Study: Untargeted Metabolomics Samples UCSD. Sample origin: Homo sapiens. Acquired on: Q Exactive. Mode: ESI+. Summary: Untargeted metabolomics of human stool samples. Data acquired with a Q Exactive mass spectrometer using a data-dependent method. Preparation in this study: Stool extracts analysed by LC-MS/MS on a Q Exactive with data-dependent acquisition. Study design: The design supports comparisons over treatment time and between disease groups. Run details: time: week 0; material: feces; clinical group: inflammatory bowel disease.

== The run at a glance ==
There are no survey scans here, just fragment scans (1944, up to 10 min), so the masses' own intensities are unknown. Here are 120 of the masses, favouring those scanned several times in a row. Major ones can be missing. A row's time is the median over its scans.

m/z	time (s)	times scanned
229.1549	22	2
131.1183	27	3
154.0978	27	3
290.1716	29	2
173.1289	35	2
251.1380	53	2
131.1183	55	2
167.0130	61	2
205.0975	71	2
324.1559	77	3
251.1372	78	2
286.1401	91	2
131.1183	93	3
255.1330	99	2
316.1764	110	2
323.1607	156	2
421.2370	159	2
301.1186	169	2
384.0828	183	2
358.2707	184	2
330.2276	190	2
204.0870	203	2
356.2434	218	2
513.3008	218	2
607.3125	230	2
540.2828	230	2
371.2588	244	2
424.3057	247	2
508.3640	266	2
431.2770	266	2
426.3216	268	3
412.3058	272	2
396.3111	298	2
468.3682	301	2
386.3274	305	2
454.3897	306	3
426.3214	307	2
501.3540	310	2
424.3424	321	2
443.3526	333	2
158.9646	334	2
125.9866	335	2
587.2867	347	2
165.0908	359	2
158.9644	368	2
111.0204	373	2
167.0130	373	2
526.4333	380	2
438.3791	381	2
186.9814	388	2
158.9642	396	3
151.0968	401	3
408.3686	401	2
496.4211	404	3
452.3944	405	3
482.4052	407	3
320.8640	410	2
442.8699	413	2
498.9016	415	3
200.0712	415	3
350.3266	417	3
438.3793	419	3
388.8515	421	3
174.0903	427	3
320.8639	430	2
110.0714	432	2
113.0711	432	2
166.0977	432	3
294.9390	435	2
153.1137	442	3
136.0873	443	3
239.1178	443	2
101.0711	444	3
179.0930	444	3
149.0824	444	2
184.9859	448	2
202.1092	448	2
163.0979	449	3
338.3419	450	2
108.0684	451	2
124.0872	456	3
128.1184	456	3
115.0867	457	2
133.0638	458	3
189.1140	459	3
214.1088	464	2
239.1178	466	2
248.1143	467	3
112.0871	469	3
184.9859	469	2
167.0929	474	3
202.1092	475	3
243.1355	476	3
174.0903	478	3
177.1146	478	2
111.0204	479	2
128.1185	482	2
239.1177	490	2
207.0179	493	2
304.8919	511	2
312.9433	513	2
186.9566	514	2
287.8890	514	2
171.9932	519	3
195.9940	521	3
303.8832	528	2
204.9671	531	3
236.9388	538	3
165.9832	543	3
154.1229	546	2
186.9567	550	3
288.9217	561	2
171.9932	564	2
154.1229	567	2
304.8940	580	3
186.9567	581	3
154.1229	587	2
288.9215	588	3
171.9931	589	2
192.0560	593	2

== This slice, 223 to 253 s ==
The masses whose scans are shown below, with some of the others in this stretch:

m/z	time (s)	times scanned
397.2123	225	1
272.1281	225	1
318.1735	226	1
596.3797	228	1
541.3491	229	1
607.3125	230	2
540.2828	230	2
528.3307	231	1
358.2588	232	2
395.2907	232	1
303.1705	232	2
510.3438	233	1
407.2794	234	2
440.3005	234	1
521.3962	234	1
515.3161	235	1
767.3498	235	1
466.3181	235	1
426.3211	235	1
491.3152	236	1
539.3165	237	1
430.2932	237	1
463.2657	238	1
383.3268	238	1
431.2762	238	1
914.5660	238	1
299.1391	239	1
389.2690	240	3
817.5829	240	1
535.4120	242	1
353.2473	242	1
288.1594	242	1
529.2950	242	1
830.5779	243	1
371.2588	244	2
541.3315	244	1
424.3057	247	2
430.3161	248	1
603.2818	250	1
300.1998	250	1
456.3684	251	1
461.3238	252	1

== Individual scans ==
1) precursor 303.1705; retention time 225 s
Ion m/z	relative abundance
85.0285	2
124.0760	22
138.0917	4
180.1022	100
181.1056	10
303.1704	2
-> Ion formula probably C17H23N2O3+. Possibly formed in the source.
Assigned peaks: m/z 124.0760 C7H10NO+; m/z 180.1022 C10H14NO2+; m/z 303.1704 C17H23N2O3+ (precursor)

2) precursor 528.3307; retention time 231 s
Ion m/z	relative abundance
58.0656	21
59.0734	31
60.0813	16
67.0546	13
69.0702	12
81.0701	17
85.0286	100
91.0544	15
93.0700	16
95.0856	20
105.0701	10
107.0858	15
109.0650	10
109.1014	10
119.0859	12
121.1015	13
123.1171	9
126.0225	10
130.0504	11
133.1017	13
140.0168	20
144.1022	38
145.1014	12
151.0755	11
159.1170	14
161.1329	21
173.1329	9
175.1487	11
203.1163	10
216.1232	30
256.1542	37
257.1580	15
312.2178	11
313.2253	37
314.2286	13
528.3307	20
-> C29H47NNaO6+; most likely C29H47NO6 as [M+Na]+. No structure assigned. This ion alone may not settle the call.
Assigned peaks: m/z 58.0656 C3H8N+; m/z 60.0813 C3H10N+; m/z 67.0546 C5H7+; m/z 69.0702 C5H9+; m/z 81.0701 C6H9+; m/z 85.0286 C4H5O2+; m/z 91.0544 C7H7+; m/z 93.0700 C7H9+; m/z 95.0856 C7H11+; m/z 105.0701 C8H9+; m/z 107.0858 C8H11+; m/z 109.0650 C7H9O+; m/z 109.1014 C8H13+; m/z 119.0859 C9H11+; m/z 121.1015 C9H13+; m/z 123.1171 C9H15+; m/z 130.0504 C5H8NO3+; m/z 133.1017 C10H13+; m/z 144.1022 C7H14NO2+; m/z 145.1014 C11H13+; m/z 151.0755 C9H11O2+; m/z 159.1170 C12H15+; m/z 161.1329 C12H17+; m/z 173.1329 C13H17+; m/z 175.1487 C13H19+; m/z 216.1232 C10H18NO4+; m/z 256.1542 C13H22NO4+; m/z 312.2178 C17H30NO4+; m/z 528.3307 C29H47NNaO6+ (precursor)

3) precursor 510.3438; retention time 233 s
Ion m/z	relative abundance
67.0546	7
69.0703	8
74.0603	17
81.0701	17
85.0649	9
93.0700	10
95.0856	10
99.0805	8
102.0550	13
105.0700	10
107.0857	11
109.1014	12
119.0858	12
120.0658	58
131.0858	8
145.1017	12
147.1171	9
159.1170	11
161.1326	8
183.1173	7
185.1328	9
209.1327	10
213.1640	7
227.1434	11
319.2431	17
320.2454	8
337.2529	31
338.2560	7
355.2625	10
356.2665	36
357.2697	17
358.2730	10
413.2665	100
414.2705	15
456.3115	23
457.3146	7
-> Ion formula C28H48NO7+; adduct and structure open.
Assigned peaks: m/z 67.0546 C5H7+; m/z 69.0703 C5H9+; m/z 74.0603 C3H8NO+; m/z 81.0701 C6H9+; m/z 85.0649 C5H9O+; m/z 93.0700 C7H9+; m/z 95.0856 C7H11+; m/z 99.0805 C6H11O+; m/z 102.0550 C4H8NO2+; m/z 105.0700 C8H9+; m/z 107.0857 C8H11+; m/z 109.1014 C8H13+; m/z 119.0858 C9H11+; m/z 120.0658 C4H10NO3+; m/z 131.0858 C10H11+; m/z 145.1017 C11H13+; m/z 147.1171 C11H15+; m/z 159.1170 C12H15+; m/z 161.1326 C12H17+; m/z 183.1173 C14H15+; m/z 185.1328 C14H17+; m/z 209.1327 C16H17+; m/z 213.1640 C16H21+; m/z 227.1434 C16H19O+; m/z 456.3115 C28H42NO4+ (3 H2O lost)

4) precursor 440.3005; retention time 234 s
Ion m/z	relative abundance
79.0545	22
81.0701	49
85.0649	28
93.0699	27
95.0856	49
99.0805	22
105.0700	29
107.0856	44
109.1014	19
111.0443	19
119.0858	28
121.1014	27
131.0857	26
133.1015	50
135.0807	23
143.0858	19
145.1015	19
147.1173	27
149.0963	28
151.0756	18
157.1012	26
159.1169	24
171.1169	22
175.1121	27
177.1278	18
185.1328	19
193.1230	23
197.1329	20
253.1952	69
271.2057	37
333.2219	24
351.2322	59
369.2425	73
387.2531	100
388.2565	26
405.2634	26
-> C24H42NO6+; most likely C24H38O6 as [M+NH4]+. No structure assigned.
Assigned peaks: m/z 79.0545 C6H7+; m/z 81.0701 C6H9+; m/z 85.0649 C5H9O+; m/z 93.0699 C7H9+; m/z 95.0856 C7H11+; m/z 99.0805 C6H11O+; m/z 105.0700 C8H9+; m/z 107.0856 C8H11+; m/z 109.1014 C8H13+; m/z 111.0443 C6H7O2+; m/z 119.0858 C9H11+; m/z 121.1014 C9H13+; m/z 131.0857 C10H11+; m/z 133.1015 C10H13+; m/z 135.0807 C9H11O+; m/z 143.0858 C11H11+; m/z 145.1015 C11H13+; m/z 147.1173 C11H15+; m/z 149.0963 C10H13O+; m/z 151.0756 C9H11O2+; m/z 157.1012 C12H13+; m/z 159.1169 C12H15+; m/z 171.1169 C13H15+; m/z 175.1121 C12H15O+; m/z 177.1278 C12H17O+; m/z 185.1328 C14H17+; m/z 193.1230 C12H17O2+; m/z 197.1329 C15H17+; m/z 351.2322 C24H31O2+; m/z 369.2425 C24H33O3+; m/z 387.2531 C24H35O4+ (2 H2O + NH3 lost); m/z 405.2634 C24H37O5+ (H2O + NH3 lost)
Possible structures for C24H38O6 [M+NH4]+ (probability): CC(C(=O)CC(=O)O)C1CCC2C3C(O)CC4CC(O)CCC4(C)C3CC(O)C12C (in silico) (0.17); something else (0.83)

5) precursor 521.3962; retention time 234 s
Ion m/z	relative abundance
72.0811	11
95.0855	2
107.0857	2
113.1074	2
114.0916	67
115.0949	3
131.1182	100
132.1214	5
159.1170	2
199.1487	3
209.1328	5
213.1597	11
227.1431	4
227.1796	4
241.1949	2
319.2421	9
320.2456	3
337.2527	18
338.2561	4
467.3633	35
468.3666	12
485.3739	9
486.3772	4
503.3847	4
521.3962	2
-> C30H53N2O5+; most likely C30H52N2O5 as [M+H]+. No structure assigned.
Assigned peaks: m/z 72.0811 C4H10N+; m/z 114.0916 C6H12NO+; m/z 131.1182 C6H15N2O+; m/z 209.1328 C16H17+; m/z 213.1597 C11H21N2O2+; m/z 227.1431 C16H19O+; m/z 467.3633 C30H47N2O2+ (3 H2O lost); m/z 485.3739 C30H49N2O3+ (2 H2O lost); m/z 503.3847 C30H51N2O4+ (H2O lost); m/z 521.3962 C30H53N2O5+ (precursor)

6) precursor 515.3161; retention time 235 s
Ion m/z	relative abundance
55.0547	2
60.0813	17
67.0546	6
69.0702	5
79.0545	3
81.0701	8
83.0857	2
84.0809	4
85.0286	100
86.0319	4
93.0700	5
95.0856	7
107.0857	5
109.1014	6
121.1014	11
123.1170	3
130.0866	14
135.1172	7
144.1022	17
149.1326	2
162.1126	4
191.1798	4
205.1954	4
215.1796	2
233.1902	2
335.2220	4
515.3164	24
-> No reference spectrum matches. Formula candidates: C26H47N2O6S+ 0.54. If C26H47N2O6S+: assigned product ions: 335.2220 C20H31O4+, 144.1022 C7H14NO2+, 135.1172 C10H15+, 130.0866 C6H12NO2+, 121.1014 C9H13+, 109.1014 C8H13+, 107.0857 C8H11+, 95.0856 C7H11+, 93.0700 C7H9+, 85.0286 C4H5O2+, 81.0701 C6H9+, 69.0702 C5H9+, 67.0546 C5H7+, 60.0813 C3H10N+.

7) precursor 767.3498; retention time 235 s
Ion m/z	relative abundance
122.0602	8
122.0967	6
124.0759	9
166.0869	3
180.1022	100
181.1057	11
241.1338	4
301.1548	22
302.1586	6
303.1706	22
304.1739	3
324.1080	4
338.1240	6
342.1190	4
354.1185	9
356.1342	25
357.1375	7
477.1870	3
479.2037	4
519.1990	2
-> C39H51N4O12+; most likely C39H50N4O12 as [M+H]+. No structure assigned.
Assigned peaks: m/z 122.0602 C7H8NO+; m/z 122.0967 C8H12N+; m/z 124.0759 C7H10NO+; m/z 180.1022 C10H14NO2+; m/z 241.1338 C15H17N2O+; m/z 301.1548 C17H21N2O3+; m/z 303.1706 C17H23N2O3+; m/z 324.1080 C15H18NO7+; m/z 338.1240 C16H20NO7+; m/z 354.1185 C16H20NO8+; m/z 356.1342 C16H22NO8+

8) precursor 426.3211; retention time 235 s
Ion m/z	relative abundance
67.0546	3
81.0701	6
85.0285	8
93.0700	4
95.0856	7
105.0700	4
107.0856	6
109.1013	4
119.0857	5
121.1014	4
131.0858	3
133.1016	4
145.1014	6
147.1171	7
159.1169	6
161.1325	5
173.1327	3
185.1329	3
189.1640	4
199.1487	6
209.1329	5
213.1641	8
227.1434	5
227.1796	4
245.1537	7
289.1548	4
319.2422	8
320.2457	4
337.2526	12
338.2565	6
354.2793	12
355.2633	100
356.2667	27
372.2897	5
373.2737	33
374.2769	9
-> Formula C24H40O5, ion [M+NH4]+. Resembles cholic acid (CC(CCC(=O)O)C1CCC2C3C(O)CC4CC(O)CCC4(C)C3CC(O)C12C) but not peak for peak; possibly an isomer.
Assigned peaks: m/z 81.0701 C6H9+; m/z 93.0700 C7H9+; m/z 95.0856 C7H11+; m/z 105.0700 C8H9+; m/z 107.0856 C8H11+; m/z 119.0857 C9H11+; m/z 121.1014 C9H13+; m/z 131.0858 C10H11+; m/z 133.1016 C10H13+; m/z 145.1014 C11H13+; m/z 147.1171 C11H15+; m/z 159.1169 C12H15+; m/z 161.1325 C12H17+; m/z 173.1327 C13H17+; m/z 185.1329 C14H17+; m/z 199.1487 C15H19+; m/z 209.1329 C16H17+; m/z 213.1641 C16H21+; m/z 227.1434 C16H19O+; m/z 227.1796 C17H23+; m/z 337.2526 C24H33O+; m/z 355.2633 C24H35O2+; m/z 373.2737 C24H37O3+ (2 H2O + NH3 lost)

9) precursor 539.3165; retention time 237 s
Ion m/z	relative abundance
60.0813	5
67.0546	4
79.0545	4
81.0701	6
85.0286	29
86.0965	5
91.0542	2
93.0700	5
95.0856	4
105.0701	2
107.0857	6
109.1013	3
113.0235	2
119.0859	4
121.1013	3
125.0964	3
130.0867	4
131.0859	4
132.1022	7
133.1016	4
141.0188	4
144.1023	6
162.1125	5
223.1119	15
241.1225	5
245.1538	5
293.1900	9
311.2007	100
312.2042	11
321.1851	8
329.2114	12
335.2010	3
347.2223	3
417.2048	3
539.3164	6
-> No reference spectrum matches. Formula candidates: C28H47N2O6S+ 0.24. Low-mass fragments fit 144.1023 C7H14NO2+, 132.1022 C6H14NO2+, 107.0857 C8H11+, 85.0286 C4H5O2+, 81.0701 C6H9+, 60.0813 C3H10N+.

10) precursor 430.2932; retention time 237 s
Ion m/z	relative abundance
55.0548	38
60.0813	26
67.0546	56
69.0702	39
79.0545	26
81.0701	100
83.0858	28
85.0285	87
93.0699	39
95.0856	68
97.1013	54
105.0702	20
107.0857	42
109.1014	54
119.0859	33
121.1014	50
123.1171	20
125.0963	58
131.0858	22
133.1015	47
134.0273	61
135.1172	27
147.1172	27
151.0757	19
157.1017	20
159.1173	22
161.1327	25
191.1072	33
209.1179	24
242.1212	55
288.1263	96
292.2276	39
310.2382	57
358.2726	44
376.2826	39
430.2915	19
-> [M+H-2H2O]+ of C26H43NO6; best candidate, uncertain: glycocholic acid, CC(CCC(=O)NCC(=O)O)C1CCC2C3C(O)CC4CC(O)CCC4(C)C3CC(O)C12C. This scan alone may not settle the call.
Assigned peaks: m/z 55.0548 C4H7+; m/z 60.0813 C3H10N+; m/z 67.0546 C5H7+; m/z 69.0702 C5H9+; m/z 79.0545 C6H7+; m/z 81.0701 C6H9+; m/z 83.0858 C6H11+; m/z 85.0285 C4H5O2+; m/z 93.0699 C7H9+; m/z 95.0856 C7H11+; m/z 97.1013 C7H13+; m/z 105.0702 C8H9+; m/z 107.0857 C8H11+; m/z 109.1014 C8H13+; m/z 119.0859 C9H11+; m/z 121.1014 C9H13+; m/z 123.1171 C9H15+; m/z 125.0963 C8H13O+; m/z 131.0858 C10H11+; m/z 133.1015 C10H13+; m/z 135.1172 C10H15+; m/z 147.1172 C11H15+; m/z 151.0757 C9H11O2+; m/z 157.1017 C12H13+; m/z 159.1173 C12H15+; m/z 161.1327 C12H17+; m/z 191.1072 C12H15O2+; m/z 209.1179 C12H17O3+; m/z 292.2276 C18H30NO2+; m/z 310.2382 C18H32NO3+; m/z 430.2915 C26H40NO4+ (precursor)
Possible structures for C26H43NO6 [M+H-2H2O]+ (probability): glycocholic acid, CC(CCC(=O)NCC(=O)O)C1CCC2C3C(O)CC4CC(O)CCC4(C)C3CC(O)C12C (0.61); something else (0.39)

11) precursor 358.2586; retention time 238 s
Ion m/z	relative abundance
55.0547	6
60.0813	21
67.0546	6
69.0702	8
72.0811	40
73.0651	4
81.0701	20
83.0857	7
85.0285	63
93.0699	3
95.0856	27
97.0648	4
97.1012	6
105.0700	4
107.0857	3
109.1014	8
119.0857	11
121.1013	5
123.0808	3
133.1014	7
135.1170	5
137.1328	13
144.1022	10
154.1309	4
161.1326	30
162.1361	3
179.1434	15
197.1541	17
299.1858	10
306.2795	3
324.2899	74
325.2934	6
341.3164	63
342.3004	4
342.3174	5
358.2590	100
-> acylcarnitine; CAR 12:1;O; C19H35NO5; [M+H]+.
Assigned peaks: m/z 55.0547 C4H7+; m/z 60.0813 C3H10N+; m/z 67.0546 C5H7+; m/z 69.0702 C5H9+; m/z 72.0811 C4H10N+; m/z 73.0651 C4H9O+; m/z 81.0701 C6H9+; m/z 83.0857 C6H11+; m/z 85.0285 C4H5O2+; m/z 93.0699 C7H9+; m/z 95.0856 C7H11+; m/z 97.0648 C6H9O+; m/z 97.1012 C7H13+; m/z 105.0700 C8H9+; m/z 107.0857 C8H11+; m/z 109.1014 C8H13+; m/z 119.0857 C9H11+; m/z 121.1013 C9H13+; m/z 123.0808 C8H11O+; m/z 133.1014 C10H13+; m/z 135.1170 C10H15+; m/z 137.1328 C10H17+; m/z 144.1022 C7H14NO2+; m/z 161.1326 C12H17+; m/z 179.1434 C12H19O+; m/z 197.1541 C12H21O2+; m/z 299.1858 C16H27O5+ (C3H9N lost); m/z 358.2590 C19H36NO5+ (precursor)

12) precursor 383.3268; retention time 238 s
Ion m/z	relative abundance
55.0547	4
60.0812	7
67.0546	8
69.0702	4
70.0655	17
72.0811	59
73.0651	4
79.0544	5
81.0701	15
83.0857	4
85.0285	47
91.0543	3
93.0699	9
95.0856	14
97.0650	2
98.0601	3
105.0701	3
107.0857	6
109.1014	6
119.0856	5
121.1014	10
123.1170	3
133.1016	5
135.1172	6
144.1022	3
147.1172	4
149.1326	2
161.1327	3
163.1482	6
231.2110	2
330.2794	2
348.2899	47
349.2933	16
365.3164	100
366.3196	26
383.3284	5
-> C22H43N2O3+; most likely C22H42N2O3 as [M+H]+. No structure assigned.
Assigned peaks: m/z 60.0812 C3H10N+; m/z 67.0546 C5H7+; m/z 70.0655 C4H8N+; m/z 72.0811 C4H10N+; m/z 73.0651 C4H9O+; m/z 79.0544 C6H7+; m/z 81.0701 C6H9+; m/z 85.0285 C4H5O2+; m/z 93.0699 C7H9+; m/z 95.0856 C7H11+; m/z 107.0857 C8H11+; m/z 109.1014 C8H13+; m/z 119.0856 C9H11+; m/z 121.1014 C9H13+; m/z 133.1016 C10H13+; m/z 135.1172 C10H15+; m/z 163.1482 C12H19+; m/z 348.2899 C22H38NO2+ (H2O + NH3 lost); m/z 365.3164 C22H41N2O2+ (H2O lost); m/z 383.3284 C22H43N2O3+ (precursor)

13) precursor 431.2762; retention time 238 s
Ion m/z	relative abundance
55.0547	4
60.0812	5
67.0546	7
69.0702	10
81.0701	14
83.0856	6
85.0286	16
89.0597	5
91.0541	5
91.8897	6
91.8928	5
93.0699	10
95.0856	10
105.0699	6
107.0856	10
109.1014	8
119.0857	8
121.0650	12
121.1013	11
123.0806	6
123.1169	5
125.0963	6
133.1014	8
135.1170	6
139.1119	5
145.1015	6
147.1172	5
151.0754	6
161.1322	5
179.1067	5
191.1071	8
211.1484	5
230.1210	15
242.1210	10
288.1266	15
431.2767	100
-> Appears at about the same time as scan 8, and together they fit one molecule, C24H40O5, as [M+NH4]+ there and [M+Na]+ here. [M+Na]+ of C24H40O5; probably cholic acid, CC(CCC(=O)O)C1CCC2C3C(O)CC4CC(O)CCC4(C)C3CC(O)C12C or a near isomer. This ion alone may not settle the call.
Assigned peaks: m/z 55.0547 C4H7+; m/z 67.0546 C5H7+; m/z 69.0702 C5H9+; m/z 81.0701 C6H9+; m/z 83.0856 C6H11+; m/z 85.0286 C4H5O2+; m/z 91.0541 C7H7+; m/z 93.0699 C7H9+; m/z 95.0856 C7H11+; m/z 105.0699 C8H9+; m/z 107.0856 C8H11+; m/z 109.1014 C8H13+; m/z 119.0857 C9H11+; m/z 121.0650 C8H9O+; m/z 121.1013 C9H13+; m/z 123.0806 C8H11O+; m/z 123.1169 C9H15+; m/z 125.0963 C8H13O+; m/z 133.1014 C10H13+; m/z 135.1170 C10H15+; m/z 139.1119 C9H15O+; m/z 145.1015 C11H13+; m/z 147.1172 C11H15+; m/z 151.0754 C9H11O2+; m/z 161.1322 C12H17+; m/z 179.1067 C11H15O2+; m/z 191.1071 C12H15O2+; m/z 211.1484 C16H19+; m/z 431.2767 C24H40NaO5+ (precursor)

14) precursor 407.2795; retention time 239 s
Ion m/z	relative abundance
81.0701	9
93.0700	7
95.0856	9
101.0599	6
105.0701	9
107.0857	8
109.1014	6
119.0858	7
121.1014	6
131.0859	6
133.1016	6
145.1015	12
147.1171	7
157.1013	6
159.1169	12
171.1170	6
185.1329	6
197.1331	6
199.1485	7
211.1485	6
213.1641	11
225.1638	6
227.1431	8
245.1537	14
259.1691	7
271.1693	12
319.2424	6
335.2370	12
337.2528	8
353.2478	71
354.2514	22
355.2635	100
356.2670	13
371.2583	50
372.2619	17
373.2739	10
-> Ion formula C24H39O5+; adduct and structure open.
Assigned peaks: m/z 81.0701 C6H9+; m/z 93.0700 C7H9+; m/z 95.0856 C7H11+; m/z 101.0599 C5H9O2+; m/z 105.0701 C8H9+; m/z 107.0857 C8H11+; m/z 109.1014 C8H13+; m/z 119.0858 C9H11+; m/z 121.1014 C9H13+; m/z 131.0859 C10H11+; m/z 133.1016 C10H13+; m/z 145.1015 C11H13+; m/z 147.1171 C11H15+; m/z 157.1013 C12H13+; m/z 159.1169 C12H15+; m/z 171.1170 C13H15+; m/z 185.1329 C14H17+; m/z 197.1331 C15H17+; m/z 199.1485 C15H19+; m/z 211.1485 C16H19+; m/z 213.1641 C16H21+; m/z 245.1537 C16H21O2+; m/z 259.1691 C17H23O2+; m/z 335.2370 C24H31O+; m/z 353.2478 C24H33O2+ (3 H2O lost); m/z 371.2583 C24H35O3+ (2 H2O lost)

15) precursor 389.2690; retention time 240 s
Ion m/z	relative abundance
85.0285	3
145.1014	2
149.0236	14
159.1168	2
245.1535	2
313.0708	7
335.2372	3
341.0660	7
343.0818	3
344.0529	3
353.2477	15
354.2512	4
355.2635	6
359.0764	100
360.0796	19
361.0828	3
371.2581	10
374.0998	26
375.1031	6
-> Ion formula probably C24H37O4+.

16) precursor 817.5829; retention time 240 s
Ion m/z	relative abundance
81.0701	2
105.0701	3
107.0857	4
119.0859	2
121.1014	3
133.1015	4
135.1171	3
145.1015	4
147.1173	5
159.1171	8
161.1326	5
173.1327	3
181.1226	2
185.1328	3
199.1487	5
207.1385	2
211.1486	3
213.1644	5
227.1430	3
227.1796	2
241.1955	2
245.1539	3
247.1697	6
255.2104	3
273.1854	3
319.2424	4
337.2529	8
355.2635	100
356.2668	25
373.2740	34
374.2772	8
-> Elutes with scan 8, and the two masses fit one molecule, C24H40O5, as [M+NH4]+ there and [2M+H]+ here. So this ion is probably C48H81O10+.
Assigned peaks: m/z 107.0857 C8H11+; m/z 145.1015 C11H13+; m/z 147.1173 C11H15+; m/z 159.1171 C12H15+; m/z 161.1326 C12H17+; m/z 199.1487 C15H19+; m/z 213.1644 C16H21+; m/z 247.1697 C16H23O2+; m/z 337.2529 C24H33O+; m/z 355.2635 C24H35O2+; m/z 373.2740 C24H37O3+

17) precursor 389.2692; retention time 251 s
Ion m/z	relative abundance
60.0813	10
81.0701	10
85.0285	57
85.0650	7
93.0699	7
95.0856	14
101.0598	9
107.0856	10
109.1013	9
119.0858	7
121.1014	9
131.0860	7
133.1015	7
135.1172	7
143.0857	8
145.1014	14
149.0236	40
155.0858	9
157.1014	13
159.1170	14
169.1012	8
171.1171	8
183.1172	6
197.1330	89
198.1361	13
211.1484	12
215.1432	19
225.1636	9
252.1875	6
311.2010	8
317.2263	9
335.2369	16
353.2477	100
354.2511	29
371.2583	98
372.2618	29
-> Ion formula C24H37O4+; adduct and structure open.
Assigned peaks: m/z 81.0701 C6H9+; m/z 85.0285 C4H5O2+; m/z 85.0650 C5H9O+; m/z 93.0699 C7H9+; m/z 95.0856 C7H11+; m/z 101.0598 C5H9O2+; m/z 107.0856 C8H11+; m/z 109.1013 C8H13+; m/z 119.0858 C9H11+; m/z 121.1014 C9H13+; m/z 131.0860 C10H11+; m/z 133.1015 C10H13+; m/z 135.1172 C10H15+; m/z 143.0857 C11H11+; m/z 145.1014 C11H13+; m/z 149.0236 C8H5O3+; m/z 155.0858 C12H11+; m/z 157.1014 C12H13+; m/z 159.1170 C12H15+; m/z 169.1012 C13H13+; m/z 171.1171 C13H15+; m/z 183.1172 C14H15+; m/z 197.1330 C15H17+; m/z 211.1484 C16H19+; m/z 215.1432 C15H19O+; m/z 225.1636 C17H21+; m/z 311.2010 C21H27O2+; m/z 317.2263 C24H29+; m/z 335.2369 C24H31O+ (3 H2O lost); m/z 353.2477 C24H33O2+ (2 H2O lost); m/z 371.2583 C24H35O3+ (H2O lost)

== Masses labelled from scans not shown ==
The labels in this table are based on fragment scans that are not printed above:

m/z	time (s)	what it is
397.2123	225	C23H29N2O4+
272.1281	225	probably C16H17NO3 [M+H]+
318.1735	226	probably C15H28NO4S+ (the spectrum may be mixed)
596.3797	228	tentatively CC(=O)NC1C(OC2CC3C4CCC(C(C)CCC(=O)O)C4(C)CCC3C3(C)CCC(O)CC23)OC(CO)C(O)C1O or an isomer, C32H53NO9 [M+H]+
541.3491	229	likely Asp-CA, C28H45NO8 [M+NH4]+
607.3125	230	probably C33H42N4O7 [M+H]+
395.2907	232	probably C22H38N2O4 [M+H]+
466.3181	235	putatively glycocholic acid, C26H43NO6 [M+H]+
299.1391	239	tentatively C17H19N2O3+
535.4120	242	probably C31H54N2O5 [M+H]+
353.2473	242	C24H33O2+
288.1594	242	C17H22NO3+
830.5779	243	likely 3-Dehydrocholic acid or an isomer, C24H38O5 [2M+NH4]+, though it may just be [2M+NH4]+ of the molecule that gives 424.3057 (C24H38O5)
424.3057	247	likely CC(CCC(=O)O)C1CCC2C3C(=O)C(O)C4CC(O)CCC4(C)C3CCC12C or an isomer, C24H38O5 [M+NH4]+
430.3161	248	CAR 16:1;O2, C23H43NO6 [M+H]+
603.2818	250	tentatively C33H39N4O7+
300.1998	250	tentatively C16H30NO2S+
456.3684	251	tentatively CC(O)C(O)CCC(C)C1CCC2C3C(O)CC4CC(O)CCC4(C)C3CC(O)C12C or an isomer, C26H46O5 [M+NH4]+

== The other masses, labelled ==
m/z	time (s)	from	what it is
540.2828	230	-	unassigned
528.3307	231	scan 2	probably C29H47NO6 [M+Na]+
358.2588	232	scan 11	CAR 12:1;O, C19H35NO5 [M+H]+
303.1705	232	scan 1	tentatively C17H23N2O3+
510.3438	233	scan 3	C28H48NO7+
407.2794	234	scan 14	C24H39O5+
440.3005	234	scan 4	probably C24H38O6 [M+NH4]+
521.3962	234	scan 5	probably C30H52N2O5 [M+H]+
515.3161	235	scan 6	unassigned
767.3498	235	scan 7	probably C39H50N4O12 [M+H]+
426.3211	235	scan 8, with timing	probably [M+NH4]+ of the molecule that gives 431.2762 (likely cholic acid or an isomer)
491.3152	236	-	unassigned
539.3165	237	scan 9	unassigned
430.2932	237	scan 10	tentatively glycocholic acid, C26H43NO6 [M+H-2H2O]+
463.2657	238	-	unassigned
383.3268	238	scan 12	probably C22H42N2O3 [M+H]+
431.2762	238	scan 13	likely cholic acid or an isomer, C24H40O5 [M+Na]+
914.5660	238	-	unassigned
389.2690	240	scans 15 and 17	tentatively C24H37O4+
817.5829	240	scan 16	C48H81O10+
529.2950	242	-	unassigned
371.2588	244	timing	probably [M+H-2H2O]+ of the molecule that gives 424.3057 (C24H38O5)
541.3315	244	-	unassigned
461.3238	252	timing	probably [M+Na]+ of the molecule that gives 456.3684 (C26H46O5)

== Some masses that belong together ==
- At 238 s, 2 masses probably come from one molecule, likely cholic acid or an isomer (C24H40O5): 431.2762 [M+Na]+ and 426.3211 [M+NH4]+.
- At 247 s, 2 masses probably come from one molecule, likely CC(CCC(=O)O)C1CCC2C3C(=O)C(O)C4CC(O)CCC4(C)C3CCC12C or an isomer (C24H38O5): 424.3057 [M+NH4]+ and 371.2588 [M+H-2H2O]+.
- At 251 s, 2 masses probably come from one molecule, tentatively CC(O)C(O)CCC(C)C1CCC2C3C(O)CC4CC(O)CCC4(C)C3CC(O)C12C or an isomer (C26H46O5): 456.3684 [M+NH4]+ and 461.3238 [M+Na]+.